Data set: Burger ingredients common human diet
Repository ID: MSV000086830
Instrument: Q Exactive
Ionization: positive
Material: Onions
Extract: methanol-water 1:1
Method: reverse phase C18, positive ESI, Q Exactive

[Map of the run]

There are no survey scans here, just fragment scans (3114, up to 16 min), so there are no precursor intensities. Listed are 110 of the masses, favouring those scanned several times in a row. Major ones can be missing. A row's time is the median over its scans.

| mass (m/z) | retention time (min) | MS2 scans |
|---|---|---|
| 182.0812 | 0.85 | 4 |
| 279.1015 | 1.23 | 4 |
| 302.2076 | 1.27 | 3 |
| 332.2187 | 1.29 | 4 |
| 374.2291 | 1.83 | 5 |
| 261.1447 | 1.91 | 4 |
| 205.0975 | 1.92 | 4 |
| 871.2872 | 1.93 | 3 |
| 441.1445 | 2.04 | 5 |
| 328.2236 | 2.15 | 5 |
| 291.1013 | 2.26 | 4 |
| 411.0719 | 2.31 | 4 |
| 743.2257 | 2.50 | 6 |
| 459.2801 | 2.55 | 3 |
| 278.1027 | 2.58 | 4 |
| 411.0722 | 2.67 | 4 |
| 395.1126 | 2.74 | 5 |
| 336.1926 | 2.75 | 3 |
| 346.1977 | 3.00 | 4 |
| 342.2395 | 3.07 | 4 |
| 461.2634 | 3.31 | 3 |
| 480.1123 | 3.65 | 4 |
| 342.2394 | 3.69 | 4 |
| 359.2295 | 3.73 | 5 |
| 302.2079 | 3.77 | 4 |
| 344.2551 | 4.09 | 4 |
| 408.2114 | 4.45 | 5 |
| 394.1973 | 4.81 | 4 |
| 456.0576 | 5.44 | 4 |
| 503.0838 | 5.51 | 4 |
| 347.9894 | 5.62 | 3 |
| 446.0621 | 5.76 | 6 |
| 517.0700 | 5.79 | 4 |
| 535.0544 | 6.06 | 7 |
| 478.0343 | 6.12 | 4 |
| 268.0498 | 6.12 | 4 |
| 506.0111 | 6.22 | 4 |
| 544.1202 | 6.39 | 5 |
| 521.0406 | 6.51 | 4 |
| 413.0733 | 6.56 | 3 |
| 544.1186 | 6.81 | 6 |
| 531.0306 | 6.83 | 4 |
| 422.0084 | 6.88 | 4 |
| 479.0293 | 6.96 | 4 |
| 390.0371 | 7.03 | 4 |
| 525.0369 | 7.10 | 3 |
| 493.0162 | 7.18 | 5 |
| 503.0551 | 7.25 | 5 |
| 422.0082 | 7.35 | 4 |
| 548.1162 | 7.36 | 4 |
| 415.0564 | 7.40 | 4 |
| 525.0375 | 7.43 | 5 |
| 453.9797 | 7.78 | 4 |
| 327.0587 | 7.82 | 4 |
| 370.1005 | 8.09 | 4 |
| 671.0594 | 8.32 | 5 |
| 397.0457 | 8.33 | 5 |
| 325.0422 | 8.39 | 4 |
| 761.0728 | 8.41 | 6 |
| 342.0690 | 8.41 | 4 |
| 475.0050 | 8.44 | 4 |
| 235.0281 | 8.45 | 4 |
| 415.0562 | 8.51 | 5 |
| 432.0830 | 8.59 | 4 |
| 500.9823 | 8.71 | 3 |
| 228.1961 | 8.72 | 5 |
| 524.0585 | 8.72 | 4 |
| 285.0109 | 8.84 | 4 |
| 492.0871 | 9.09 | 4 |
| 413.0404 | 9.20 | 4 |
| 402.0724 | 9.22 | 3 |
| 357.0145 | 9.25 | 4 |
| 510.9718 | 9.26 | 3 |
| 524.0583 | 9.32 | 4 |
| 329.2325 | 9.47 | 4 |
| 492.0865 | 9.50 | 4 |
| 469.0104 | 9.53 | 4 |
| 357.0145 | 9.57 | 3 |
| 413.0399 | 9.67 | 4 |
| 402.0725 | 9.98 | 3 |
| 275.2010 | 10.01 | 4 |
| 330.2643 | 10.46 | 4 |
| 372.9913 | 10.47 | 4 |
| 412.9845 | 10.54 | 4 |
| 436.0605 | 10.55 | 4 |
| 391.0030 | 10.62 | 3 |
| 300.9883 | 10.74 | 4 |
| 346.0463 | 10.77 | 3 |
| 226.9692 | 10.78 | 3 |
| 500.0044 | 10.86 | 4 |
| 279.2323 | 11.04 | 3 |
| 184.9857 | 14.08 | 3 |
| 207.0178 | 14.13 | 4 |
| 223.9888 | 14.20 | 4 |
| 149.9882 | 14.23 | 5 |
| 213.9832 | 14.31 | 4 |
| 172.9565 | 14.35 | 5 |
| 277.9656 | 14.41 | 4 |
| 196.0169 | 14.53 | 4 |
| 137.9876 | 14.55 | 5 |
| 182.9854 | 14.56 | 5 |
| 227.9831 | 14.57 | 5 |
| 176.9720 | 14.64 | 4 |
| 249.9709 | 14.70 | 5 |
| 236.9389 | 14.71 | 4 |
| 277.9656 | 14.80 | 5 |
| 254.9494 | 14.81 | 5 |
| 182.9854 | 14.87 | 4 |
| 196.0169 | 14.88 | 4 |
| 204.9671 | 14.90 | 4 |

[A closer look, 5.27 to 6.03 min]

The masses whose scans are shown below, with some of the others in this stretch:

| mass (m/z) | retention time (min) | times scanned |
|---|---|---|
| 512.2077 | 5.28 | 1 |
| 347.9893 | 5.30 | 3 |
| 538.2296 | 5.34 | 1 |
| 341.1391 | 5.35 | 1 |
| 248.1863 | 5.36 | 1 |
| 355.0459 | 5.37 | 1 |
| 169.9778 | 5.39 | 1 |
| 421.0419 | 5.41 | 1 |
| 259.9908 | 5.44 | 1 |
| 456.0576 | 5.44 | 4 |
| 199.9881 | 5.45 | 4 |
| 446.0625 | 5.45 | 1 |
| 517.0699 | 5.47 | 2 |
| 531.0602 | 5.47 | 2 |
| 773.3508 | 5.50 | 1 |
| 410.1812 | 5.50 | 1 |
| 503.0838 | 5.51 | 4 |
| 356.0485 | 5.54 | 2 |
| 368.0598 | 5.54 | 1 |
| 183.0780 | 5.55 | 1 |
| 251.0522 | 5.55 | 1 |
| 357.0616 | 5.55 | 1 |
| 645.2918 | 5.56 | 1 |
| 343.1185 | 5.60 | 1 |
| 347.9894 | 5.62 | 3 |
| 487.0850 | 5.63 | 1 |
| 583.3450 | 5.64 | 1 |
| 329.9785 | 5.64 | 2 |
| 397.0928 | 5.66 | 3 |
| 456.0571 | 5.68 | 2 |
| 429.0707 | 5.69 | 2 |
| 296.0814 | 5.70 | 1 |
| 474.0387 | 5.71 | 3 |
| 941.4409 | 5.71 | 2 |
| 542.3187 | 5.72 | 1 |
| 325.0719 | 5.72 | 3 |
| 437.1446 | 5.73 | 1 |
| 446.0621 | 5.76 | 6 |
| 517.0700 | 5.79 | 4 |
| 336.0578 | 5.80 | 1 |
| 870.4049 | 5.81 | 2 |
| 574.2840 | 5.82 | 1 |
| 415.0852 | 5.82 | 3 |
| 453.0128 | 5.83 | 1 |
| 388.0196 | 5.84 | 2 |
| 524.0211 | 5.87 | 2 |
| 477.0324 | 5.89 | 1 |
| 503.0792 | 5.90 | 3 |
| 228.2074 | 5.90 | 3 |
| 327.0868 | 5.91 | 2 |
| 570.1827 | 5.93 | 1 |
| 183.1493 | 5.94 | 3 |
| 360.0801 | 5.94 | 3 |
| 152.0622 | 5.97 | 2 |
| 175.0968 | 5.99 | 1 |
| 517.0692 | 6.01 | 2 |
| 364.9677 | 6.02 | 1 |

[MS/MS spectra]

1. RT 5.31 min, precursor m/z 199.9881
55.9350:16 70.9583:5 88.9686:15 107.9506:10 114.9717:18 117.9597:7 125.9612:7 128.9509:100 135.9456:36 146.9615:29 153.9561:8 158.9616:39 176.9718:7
Likely inorganic or metal-containing ion.

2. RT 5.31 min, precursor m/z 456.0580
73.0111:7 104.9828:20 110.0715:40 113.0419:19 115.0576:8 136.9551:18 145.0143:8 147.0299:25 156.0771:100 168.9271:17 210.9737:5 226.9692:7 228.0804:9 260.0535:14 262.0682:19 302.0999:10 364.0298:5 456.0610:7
Small ions: 156.0771 C6H10N3O2+, 110.0715 C5H8N3+. Formula: undetermined. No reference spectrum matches.

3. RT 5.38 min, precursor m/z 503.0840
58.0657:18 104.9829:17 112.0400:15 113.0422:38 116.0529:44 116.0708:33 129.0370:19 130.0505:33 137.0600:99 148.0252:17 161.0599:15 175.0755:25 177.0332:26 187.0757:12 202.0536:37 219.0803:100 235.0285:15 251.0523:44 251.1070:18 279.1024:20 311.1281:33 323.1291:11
Small ions: 137.0600 C8H9O2+, 130.0505 C5H8NO3+, 116.0708 C5H10NO2+, 112.0400 C5H6NO2+, 58.0657 C3H8N+. Formula: undetermined. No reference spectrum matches.

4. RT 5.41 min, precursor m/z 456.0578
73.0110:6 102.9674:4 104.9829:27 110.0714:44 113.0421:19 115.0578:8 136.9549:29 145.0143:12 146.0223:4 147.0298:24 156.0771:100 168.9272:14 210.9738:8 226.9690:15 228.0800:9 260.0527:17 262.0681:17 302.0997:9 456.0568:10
Small ions: 156.0771 C6H10N3O2+, 110.0714 C5H8N3+. Formula: undetermined. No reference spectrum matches.

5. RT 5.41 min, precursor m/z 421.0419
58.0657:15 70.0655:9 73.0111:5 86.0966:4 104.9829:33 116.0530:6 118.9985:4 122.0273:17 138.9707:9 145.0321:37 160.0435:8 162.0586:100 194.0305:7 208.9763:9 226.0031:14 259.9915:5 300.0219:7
Small ions: 70.0655 C4H8N+, 58.0657 C3H8N+. Formula: undetermined. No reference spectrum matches.

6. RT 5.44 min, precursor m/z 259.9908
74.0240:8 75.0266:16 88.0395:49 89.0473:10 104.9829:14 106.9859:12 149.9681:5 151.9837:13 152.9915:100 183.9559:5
Formula: undetermined. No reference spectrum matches.

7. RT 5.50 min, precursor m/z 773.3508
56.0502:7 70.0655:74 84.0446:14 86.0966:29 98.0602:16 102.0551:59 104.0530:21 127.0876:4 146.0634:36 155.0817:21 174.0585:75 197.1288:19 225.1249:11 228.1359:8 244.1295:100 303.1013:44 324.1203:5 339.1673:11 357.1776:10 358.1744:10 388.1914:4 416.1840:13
Small ions: 155.0817 C7H11N2O2+, 102.0551 C4H8NO2+, 98.0602 C5H8NO+, 86.0966 C5H12N+, 84.0446 C4H6NO+, 70.0655 C4H8N+. Formula: undetermined. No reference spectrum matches.

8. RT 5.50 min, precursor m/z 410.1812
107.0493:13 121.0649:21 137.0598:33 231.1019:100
Tentatively Dihydroresveratrol 3-O-glucoside, OCC1OC(Oc2cc(O)cc(CCc3ccc(O)cc3)c2)C(O)C(O)C1O or a related isomer (C20H24O8, [M+NH4]+). Likely class: Stilbenes.
Annotated peaks: 107.0493: C7H7O+; 121.0649: C8H9O+; 137.0598: C8H9O2+; 231.1019: C14H15O3+ (C6H13NO5 lost)
Candidates for C20H24O8 [M+NH4]+, with the chance of each: Dihydroresveratrol 3-O-glucoside, OCC1OC(Oc2cc(O)cc(CCc3ccc(O)cc3)c2)C(O)C(O)C1O, p=0.27; OCC1OC(Oc2ccc(CCc3cc(O)cc(O)c3)cc2)C(O)C(O)C1O, p=0.05; none of these, p=0.68

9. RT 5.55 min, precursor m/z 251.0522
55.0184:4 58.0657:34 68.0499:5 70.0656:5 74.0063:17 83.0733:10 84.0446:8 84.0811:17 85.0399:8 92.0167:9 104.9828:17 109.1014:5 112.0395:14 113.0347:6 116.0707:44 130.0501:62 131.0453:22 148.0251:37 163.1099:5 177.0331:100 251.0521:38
Likely formula C8H14N2O3S2 ([M+H]+, ion C8H15N2O3S2+). Likely class: Carboxylic acids and derivatives.
Annotated peaks: 55.0184: C3H3O+ (C5H12N2O2S2 lost); 58.0657: C3H8N+ (C5H7NO3S2 lost); 68.0499: C4H6N+ (C4H9NO3S2 lost); 70.0656: C4H8N+ (C4H7NO3S2 lost); 74.0063: C2H4NS+ (C6H11NO3S lost); 84.0446: C4H6NO+ (C4H9NO2S2 lost); 84.0811: C5H10N+ (C3H5NO3S2 lost); 85.0399: C3H5N2O+ (C5H10O2S2 lost); 92.0167: C2H6NOS+ (C6H9NO2S lost); 104.9828: C3H5S2+ (C5H10N2O3 lost); 109.1014: C8H13+ (H2N2O3S2 lost); 112.0395: C5H6NO2+ (C3H9NOS2 lost); 113.0347: C4H5N2O2+ (C4H10OS2 lost); 116.0707: C5H10NO2+ (C3H5NOS2 lost); 130.0501: C5H8NO3+ (C3H7NS2 lost); 131.0453: C4H7N2O3+ (C4H8S2 lost); 148.0251: C5H10NS2+ (C3H5NO3 lost); 177.0331: C5H9N2O3S+ (C3H6S lost); 251.0521: C8H15N2O3S2+ precursor
Candidates for C8H14N2O3S2 [M+H]+, with the chance of each: C=CCSSCC(N)C(=O)NCC(=O)O (in silico), p=0.22; none of these, p=0.78

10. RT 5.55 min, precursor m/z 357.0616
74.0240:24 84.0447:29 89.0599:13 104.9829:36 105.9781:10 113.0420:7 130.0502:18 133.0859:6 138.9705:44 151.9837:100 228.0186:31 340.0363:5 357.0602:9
Mass differences fit C5H7NO3 to 228.0186. Small ions: 133.0859 C6H13O3+, 130.0502 C5H8NO3+, 89.0599 C4H9O2+, 84.0447 C4H6NO+, 74.0240 C2H4NO2+. Formula: undetermined. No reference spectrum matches.

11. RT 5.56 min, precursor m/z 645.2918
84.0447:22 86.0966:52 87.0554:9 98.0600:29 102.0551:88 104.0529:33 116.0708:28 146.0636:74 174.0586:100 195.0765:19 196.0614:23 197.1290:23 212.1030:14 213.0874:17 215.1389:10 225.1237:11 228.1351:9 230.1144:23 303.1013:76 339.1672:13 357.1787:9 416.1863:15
Small ions: 116.0708 C5H10NO2+, 102.0551 C4H8NO2+, 98.0600 C5H8NO+, 87.0554 C3H7N2O+, 86.0966 C5H12N+, 84.0447 C4H6NO+. Formula: undetermined. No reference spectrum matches.

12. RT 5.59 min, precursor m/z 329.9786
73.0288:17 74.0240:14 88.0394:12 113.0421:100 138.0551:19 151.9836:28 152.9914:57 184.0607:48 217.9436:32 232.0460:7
Small ions: 88.0394 C3H6NO2+, 74.0240 C2H4NO2+, 73.0288 C3H5O2+. Formula: undetermined. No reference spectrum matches.

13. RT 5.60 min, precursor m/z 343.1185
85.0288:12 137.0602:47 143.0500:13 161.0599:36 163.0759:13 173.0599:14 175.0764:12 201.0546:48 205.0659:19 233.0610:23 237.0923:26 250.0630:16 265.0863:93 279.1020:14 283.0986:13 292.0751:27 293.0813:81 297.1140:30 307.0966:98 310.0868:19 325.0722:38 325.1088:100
The ion is C19H19O6+.
Annotated peaks: 85.0288: C4H5O2+; 137.0602: C8H9O2+; 143.0500: C10H7O+; 161.0599: C10H9O2+ (C9H10O4 lost); 163.0759: C10H11O2+ (C9H8O4 lost); 173.0599: C11H9O2+ (C8H10O4 lost); 175.0764: C11H11O2+ (C8H8O4 lost); 201.0546: C12H9O3+ (C7H10O3 lost); 205.0659: C15H9O+ (C4H10O5 lost); 233.0610: C16H9O2+; 237.0923: C16H13O2+ (C3H6O4 lost); 250.0630: C16H10O3+•; 265.0863: C17H13O3+ (C2H6O3 lost); 279.1020: C18H15O3+ (CH2O2 + H2O lost); 293.0813: C18H13O4+; 307.0966: C19H15O4+ (2 H2O lost)

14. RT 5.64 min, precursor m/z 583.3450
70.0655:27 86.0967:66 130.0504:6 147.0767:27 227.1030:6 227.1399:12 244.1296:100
Best ion formula, uncertain: C27H47N6O8+. Another ion of the same compound would help confirm this.
Annotated peaks: 70.0655: C4H8N+; 86.0967: C5H12N+; 130.0504: C5H8NO3+; 147.0767: C5H11N2O3+; 227.1030: C10H15N2O4+; 227.1399: C11H19N2O3+; 244.1296: C10H18N3O4+

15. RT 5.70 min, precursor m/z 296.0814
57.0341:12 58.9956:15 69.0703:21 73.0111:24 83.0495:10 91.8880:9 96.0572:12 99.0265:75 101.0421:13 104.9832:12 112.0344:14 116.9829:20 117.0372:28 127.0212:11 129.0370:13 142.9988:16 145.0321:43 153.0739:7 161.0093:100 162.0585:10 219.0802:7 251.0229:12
Best ion formula, uncertain: C11H22NO2S3+.
Annotated peaks: 57.0341: C3H5O+; 58.9956: C2H3S+; 69.0703: C5H9+; 73.0111: C3H5S+; 83.0495: C5H7O+; 99.0265: C5H7S+ (C6H15NO2S2 lost); 101.0421: C5H9S+ (C6H13NO2S2 lost); 104.9832: C3H5S2+ (C8H17NO2S lost); 116.9829: C4H5S2+ (C7H17NO2S lost); 117.0372: C5H9OS+ (C6H13NOS2 lost); 127.0212: C6H7OS+; 129.0370: C6H9OS+ (C5H13NOS2 lost); 142.9988: C6H7S2+; 145.0321: C6H9O2S+ (C5H13NS2 lost); 153.0739: C9H13S+; 161.0093: C6H9OS2+ (C5H13NOS lost); 162.0585: C6H12NO2S+ (C5H10S2 lost); 251.0229: C9H15O2S3+ (C2H7N lost)

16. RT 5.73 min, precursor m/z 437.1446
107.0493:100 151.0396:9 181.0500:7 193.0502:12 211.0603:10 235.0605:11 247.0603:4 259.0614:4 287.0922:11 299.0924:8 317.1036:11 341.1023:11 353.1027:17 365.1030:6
Likely Nothofagin, O=C(CCc1ccc(O)cc1)c1c(O)cc(O)c(C2OC(CO)C(O)C(O)C2O)c1O or a close isomer (C21H24O10, [M+H]+). Likely class: Linear 1,3-diarylpropanoids.
Annotated peaks: 107.0493: C7H7O+; 151.0396: C8H7O3+; 181.0500: C9H9O4+; 193.0502: C10H9O4+; 211.0603: C10H11O5+; 235.0605: C12H11O5+; 247.0603: C13H11O5+ (C8H14O5 lost); 259.0614: C14H11O5+ (C7H14O5 lost); 287.0922: C16H15O5+ (C5H10O5 lost); 299.0924: C17H15O5+ (C4H10O5 lost); 341.1023: C19H17O6+; 353.1027: C20H17O6+; 365.1030: C21H17O6+
Candidates for C21H24O10 [M+H]+, with the chance of each: Nothofagin, O=C(CCc1ccc(O)cc1)c1c(O)cc(O)c(C2OC(CO)C(O)C(O)C2O)c1O, p=0.47; Phloridzin, O=C(CCc1ccc(O)cc1)c1c(O)cc(O)cc1OC1OC(CO)C(O)C(O)C1O, p=0.03; none of these, p=0.50

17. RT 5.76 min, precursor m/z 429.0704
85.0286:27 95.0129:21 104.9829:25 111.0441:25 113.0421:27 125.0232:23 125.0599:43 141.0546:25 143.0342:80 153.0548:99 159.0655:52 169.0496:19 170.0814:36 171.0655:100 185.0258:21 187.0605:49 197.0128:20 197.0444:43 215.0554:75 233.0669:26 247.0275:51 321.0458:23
Small ions: 171.0655 C8H11O4+, 170.0814 C8H12NO3+, 159.0655 C7H11O4+, 153.0548 C8H9O3+, 143.0342 C6H7O4+, 141.0546 C7H9O3+, 125.0599 C7H9O2+, 125.0232 C6H5O3+, 111.0441 C6H7O2+, 95.0129 C5H3O2+, 85.0286 C4H5O2+. Formula: undetermined. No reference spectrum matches.

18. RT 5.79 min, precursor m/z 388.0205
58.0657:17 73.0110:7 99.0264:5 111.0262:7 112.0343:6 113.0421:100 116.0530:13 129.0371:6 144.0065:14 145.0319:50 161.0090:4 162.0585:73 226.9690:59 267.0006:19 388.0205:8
Small ions: 58.0657 C3H8N+. Formula: undetermined. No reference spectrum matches.

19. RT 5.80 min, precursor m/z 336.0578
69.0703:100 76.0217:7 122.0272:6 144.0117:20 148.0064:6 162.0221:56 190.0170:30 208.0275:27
Small ions: 69.0703 C5H9+. Formula candidates: C12H18NO6S2+ 0.12. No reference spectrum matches.

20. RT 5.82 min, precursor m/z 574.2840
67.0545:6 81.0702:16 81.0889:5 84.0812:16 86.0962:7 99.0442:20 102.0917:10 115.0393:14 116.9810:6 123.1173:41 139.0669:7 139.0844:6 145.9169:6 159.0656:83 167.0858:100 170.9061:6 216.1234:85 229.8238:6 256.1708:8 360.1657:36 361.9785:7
Best ion formula, uncertain: C27H44NO12+.
Annotated peaks: 67.0545: C5H7+; 81.0702: C6H9+; 84.0812: C5H10N+; 86.0962: C5H12N+; 99.0442: C5H7O2+; 102.0917: C5H12NO+; 115.0393: C5H7O3+; 123.1173: C9H15+; 159.0656: C7H11O4+; 167.0858: C13H11+; 216.1234: C10H18NO4+; 256.1708: C17H22NO+; 360.1657: C16H26NO8+

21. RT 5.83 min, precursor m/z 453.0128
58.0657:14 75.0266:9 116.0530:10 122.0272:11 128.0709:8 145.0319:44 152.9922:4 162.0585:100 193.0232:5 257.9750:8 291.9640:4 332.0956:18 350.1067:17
Small ions: 128.0709 C6H10NO2+, 58.0657 C3H8N+. Formula: undetermined. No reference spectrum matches.

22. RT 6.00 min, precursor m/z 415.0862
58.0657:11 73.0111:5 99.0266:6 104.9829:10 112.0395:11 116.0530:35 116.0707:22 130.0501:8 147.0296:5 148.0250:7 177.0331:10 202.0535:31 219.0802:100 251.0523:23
Small ions: 130.0501 C5H8NO3+, 116.0707 C5H10NO2+, 112.0395 C5H6NO2+, 58.0657 C3H8N+. Formula: undetermined. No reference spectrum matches.

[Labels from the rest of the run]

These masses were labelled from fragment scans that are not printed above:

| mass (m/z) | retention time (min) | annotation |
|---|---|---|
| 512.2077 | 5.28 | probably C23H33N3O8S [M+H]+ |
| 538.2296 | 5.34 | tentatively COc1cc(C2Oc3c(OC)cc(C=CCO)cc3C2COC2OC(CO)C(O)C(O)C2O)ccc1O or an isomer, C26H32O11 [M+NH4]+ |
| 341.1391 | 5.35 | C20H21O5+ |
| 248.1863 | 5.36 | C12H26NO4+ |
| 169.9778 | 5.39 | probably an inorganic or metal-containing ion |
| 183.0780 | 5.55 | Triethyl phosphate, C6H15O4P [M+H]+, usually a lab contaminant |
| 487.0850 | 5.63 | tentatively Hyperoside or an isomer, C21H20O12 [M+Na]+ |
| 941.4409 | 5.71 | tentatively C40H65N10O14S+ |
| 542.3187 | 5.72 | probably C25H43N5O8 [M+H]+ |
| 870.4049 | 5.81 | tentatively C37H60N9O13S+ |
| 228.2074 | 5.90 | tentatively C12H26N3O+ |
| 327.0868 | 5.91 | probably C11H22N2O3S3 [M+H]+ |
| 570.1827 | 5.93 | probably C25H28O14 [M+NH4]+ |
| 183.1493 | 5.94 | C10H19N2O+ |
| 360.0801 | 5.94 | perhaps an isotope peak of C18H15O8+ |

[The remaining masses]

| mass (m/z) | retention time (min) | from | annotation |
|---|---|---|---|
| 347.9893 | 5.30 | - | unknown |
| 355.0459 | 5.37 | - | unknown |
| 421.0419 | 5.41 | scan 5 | unknown |
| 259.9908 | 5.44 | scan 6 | unknown |
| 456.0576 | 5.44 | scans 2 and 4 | unknown |
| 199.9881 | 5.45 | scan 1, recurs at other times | probably an inorganic or metal-containing ion (perhaps background, or a peak's tail) |
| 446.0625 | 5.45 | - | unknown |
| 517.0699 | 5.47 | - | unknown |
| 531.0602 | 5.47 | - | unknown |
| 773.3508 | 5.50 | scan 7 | unknown |
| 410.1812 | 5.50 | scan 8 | tentatively Dihydroresveratrol 3-O-glucoside or an isomer, C20H24O8 [M+NH4]+ |
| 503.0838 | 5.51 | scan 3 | unknown |
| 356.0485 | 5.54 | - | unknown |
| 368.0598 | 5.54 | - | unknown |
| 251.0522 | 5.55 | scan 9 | probably C8H14N2O3S2 [M+H]+ |
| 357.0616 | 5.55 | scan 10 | unknown |
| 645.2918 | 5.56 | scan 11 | unknown |
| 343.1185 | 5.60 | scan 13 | C19H19O6+ |
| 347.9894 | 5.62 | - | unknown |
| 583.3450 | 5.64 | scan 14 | tentatively C27H47N6O8+ |
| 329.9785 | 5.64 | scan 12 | unknown |
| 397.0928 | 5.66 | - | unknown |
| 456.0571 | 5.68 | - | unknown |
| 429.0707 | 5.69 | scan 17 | unknown |
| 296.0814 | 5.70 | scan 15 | tentatively C11H22NO2S3+ |
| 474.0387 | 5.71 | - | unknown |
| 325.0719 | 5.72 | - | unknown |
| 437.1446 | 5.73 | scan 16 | likely Nothofagin or an isomer, C21H24O10 [M+H]+ |
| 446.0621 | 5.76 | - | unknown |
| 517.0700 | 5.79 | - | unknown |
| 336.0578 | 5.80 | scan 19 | unknown |
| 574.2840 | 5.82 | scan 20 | tentatively C27H44NO12+ |
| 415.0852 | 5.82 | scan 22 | unknown |
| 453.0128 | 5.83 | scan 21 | unknown |
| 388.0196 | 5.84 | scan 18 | unknown |
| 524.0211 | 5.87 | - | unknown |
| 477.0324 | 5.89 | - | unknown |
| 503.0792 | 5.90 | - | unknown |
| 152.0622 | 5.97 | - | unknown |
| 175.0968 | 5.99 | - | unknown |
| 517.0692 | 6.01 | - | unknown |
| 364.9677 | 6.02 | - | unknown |